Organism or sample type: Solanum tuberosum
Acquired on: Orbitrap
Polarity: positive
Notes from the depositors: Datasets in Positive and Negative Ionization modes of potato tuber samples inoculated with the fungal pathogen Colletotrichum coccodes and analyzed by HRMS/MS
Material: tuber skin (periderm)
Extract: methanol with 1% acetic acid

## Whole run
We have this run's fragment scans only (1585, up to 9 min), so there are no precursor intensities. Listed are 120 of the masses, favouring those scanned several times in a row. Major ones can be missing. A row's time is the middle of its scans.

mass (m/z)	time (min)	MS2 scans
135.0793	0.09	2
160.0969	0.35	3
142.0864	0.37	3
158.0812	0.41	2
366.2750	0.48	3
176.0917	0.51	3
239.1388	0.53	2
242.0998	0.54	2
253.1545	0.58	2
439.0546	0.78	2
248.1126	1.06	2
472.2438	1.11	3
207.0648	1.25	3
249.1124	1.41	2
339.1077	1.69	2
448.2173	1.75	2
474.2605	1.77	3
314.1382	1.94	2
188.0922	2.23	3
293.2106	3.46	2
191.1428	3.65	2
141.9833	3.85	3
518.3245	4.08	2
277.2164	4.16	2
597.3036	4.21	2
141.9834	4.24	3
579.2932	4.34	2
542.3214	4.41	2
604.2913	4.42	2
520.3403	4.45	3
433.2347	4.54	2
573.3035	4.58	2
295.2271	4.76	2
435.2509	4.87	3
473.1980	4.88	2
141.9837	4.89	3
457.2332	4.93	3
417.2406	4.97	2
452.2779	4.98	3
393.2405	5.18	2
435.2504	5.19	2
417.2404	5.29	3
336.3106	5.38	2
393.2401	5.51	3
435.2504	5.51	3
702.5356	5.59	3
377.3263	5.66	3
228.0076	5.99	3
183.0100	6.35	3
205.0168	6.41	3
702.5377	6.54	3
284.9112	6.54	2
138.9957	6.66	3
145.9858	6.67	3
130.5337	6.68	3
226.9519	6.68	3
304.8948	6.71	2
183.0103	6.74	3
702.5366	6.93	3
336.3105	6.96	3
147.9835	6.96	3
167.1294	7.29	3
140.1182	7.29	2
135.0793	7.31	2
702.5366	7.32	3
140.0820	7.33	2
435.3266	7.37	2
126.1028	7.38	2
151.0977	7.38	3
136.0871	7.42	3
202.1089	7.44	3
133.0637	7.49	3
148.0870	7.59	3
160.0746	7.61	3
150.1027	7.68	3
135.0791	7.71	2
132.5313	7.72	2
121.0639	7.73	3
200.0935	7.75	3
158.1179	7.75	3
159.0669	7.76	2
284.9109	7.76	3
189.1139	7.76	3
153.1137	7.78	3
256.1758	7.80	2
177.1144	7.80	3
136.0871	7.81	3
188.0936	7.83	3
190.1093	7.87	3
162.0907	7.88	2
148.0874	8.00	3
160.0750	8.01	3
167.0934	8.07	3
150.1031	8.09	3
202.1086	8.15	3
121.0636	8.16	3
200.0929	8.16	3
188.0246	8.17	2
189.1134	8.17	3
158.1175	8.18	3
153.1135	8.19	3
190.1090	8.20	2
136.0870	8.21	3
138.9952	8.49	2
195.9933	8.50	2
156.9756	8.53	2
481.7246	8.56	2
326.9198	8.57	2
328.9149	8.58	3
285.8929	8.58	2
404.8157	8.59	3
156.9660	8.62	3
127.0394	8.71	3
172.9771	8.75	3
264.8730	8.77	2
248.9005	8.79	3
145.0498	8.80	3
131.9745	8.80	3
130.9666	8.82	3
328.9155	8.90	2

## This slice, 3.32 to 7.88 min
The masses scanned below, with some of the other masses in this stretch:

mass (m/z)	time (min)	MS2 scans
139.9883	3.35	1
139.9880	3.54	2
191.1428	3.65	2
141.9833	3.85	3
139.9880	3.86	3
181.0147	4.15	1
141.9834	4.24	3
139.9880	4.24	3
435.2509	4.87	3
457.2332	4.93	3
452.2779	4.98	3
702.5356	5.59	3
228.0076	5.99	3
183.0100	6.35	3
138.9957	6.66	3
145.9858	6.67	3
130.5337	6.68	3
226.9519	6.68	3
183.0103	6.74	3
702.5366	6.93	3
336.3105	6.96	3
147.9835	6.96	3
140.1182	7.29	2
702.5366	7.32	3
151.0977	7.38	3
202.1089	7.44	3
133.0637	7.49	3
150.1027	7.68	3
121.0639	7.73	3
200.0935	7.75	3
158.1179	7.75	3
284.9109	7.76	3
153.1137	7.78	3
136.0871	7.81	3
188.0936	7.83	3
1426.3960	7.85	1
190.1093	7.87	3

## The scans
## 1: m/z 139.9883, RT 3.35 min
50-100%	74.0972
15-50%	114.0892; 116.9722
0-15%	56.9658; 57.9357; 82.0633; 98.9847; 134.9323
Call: Likely inorganic or metal-containing ion. This scan alone may not settle the call.

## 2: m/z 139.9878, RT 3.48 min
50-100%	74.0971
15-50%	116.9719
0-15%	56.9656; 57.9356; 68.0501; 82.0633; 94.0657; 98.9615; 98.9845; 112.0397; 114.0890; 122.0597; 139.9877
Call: Likely inorganic or metal-containing ion. This scan alone may not settle the call.

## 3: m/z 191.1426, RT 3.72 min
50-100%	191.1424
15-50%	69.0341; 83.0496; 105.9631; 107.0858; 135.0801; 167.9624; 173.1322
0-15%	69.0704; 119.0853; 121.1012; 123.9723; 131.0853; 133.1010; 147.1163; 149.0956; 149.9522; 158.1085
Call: C13H19O+; most likely C13H18O as [M+H]+. No structure assigned.
Annotated peaks: 69.0341 C4H5O+ (C9H14 lost) | 69.0704 C5H9+ (C8H10O lost) | 83.0496 C5H7O+ (C8H12 lost) | 107.0858 C8H11+ (C5H8O lost) | 119.0853 C9H11+ (C4H8O lost) | 121.1012 C9H13+ (C4H6O lost) | 131.0853 C10H11+ (C3H8O lost) | 133.1010 C10H13+ (C3H6O lost) | 135.0801 C9H11O+ (C4H8 lost) | 147.1163 C11H15+ (C2H4O lost) | 149.0956 C10H13O+ (C3H6 lost) | 158.1085 C12H14+• | 173.1322 C13H17+ (H2O lost) | 191.1424 precursor
Possible structures for C13H18O [M+H]+ (probability): Damascenone, CC=CC(=O)C1=C(C)C=CCC1(C)C (42%) | 4-[(E)-but-2-enylidene]-3,5,5-trimethylcyclohex-2-en-1-one, CC=CC=C1C(C)=CC(=O)CC1(C)C (19%) | 1,5,9-trimethylbicyclo[4.3.1]deca-4,8-dien-3-one, CC1=CC(=O)CC2(C)CC1CC=C2C (6%) | 4,8,8a-trimethyl-1,4a,5,6-tetrahydronaphthalen-2-one, CC1=CC(=O)CC2(C)C(C)=CCCC12 (5%) | other (28%)

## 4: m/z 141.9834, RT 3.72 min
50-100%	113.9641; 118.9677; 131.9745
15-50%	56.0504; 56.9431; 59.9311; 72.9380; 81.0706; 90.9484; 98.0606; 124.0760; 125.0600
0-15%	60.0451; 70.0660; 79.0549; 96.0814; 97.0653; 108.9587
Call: Probably not a sample metabolite as such: chromium adduct ion, CrC2H6N2O2+.

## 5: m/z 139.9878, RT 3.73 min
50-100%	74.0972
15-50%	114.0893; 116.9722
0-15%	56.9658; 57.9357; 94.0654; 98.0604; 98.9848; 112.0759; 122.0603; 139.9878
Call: Likely inorganic or metal-containing ion. This scan alone may not settle the call.

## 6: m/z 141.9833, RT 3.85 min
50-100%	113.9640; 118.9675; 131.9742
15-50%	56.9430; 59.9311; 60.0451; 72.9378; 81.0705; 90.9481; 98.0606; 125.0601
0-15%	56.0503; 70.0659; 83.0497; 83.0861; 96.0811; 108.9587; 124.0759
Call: Probably not a sample metabolite as such: chromium adduct ion, CrC2H6N2O2+.

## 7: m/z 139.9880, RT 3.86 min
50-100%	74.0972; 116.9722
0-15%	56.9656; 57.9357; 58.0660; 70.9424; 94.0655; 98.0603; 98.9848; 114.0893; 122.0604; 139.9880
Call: Likely inorganic or metal-containing ion. This scan alone may not settle the call.

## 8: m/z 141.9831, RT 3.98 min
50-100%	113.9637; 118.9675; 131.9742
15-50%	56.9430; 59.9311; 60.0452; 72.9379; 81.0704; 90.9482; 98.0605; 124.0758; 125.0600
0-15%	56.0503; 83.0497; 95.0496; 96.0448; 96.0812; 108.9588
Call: Probably not a sample metabolite as such: chromium adduct ion, CrC2H6N2O2+.

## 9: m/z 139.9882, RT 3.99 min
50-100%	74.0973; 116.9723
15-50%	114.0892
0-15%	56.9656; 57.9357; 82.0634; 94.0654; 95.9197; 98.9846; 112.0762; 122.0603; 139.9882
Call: Likely inorganic or metal-containing ion. This scan alone may not settle the call.

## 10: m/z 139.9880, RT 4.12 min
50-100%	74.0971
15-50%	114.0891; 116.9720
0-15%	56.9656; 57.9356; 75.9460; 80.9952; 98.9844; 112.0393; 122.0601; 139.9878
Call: Likely inorganic or metal-containing ion. This scan alone may not settle the call.

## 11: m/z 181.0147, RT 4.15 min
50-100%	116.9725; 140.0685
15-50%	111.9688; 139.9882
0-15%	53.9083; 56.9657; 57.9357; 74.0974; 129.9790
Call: Likely inorganic or metal-containing ion.

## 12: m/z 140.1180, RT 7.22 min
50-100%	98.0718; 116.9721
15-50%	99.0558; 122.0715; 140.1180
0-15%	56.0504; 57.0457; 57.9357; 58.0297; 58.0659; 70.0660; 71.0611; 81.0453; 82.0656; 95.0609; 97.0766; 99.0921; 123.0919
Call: Composition C7H14N3+; not identified further.

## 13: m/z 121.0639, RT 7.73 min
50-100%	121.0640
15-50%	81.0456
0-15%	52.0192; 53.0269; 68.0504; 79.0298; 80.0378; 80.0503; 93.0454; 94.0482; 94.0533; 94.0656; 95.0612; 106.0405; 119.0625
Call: Best ion formula, uncertain: C8H9O+. Possibly formed in the source.

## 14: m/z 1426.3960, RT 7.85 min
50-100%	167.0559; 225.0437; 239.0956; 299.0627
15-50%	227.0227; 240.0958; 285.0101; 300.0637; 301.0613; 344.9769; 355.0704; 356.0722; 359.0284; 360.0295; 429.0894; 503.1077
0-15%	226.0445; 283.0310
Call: Likely siloxane background ion.

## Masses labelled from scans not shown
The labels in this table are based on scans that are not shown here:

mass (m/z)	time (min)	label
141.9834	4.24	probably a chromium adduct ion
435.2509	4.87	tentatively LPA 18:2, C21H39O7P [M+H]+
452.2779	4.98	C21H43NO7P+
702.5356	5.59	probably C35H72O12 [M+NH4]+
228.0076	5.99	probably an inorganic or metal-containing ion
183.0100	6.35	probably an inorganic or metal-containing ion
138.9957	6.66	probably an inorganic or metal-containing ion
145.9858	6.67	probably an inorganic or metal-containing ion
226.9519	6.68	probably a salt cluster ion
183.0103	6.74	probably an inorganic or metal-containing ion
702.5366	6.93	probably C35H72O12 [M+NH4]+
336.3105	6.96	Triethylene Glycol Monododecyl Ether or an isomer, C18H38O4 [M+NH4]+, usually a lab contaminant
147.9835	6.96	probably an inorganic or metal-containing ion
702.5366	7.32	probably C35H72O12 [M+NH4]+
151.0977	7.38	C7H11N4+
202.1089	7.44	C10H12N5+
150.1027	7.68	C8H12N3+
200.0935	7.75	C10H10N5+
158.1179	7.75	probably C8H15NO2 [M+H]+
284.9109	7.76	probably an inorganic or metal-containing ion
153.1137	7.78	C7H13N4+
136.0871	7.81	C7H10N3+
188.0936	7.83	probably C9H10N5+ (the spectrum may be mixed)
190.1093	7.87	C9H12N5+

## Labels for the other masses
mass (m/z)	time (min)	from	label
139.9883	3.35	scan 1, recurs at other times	probably an inorganic or metal-containing ion (perhaps background, or a peak's tail)
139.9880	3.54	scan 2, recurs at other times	probably an inorganic or metal-containing ion (perhaps background, or a peak's tail)
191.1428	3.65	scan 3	probably C13H18O [M+H]+
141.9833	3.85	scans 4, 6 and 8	probably a chromium adduct ion
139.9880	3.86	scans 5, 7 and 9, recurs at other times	probably an inorganic or metal-containing ion (perhaps background, or a peak's tail)
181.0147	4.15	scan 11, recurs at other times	probably an inorganic or metal-containing ion (perhaps background, or a peak's tail)
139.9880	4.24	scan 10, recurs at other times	probably an inorganic or metal-containing ion (perhaps background, or a peak's tail)
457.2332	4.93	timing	probably [M+Na]+ of the molecule that gives 435.2509 (tentatively LPA 18:2)
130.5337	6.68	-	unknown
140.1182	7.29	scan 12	probably C7H14N3+
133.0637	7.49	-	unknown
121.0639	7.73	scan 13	tentatively C8H9O+
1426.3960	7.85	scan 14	probably a siloxane background ion

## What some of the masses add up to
- At 4.87 min, 2 masses probably come from one molecule, tentatively LPA 18:2 (C21H39O7P): 435.2509 [M+H]+ and 457.2332 [M+Na]+.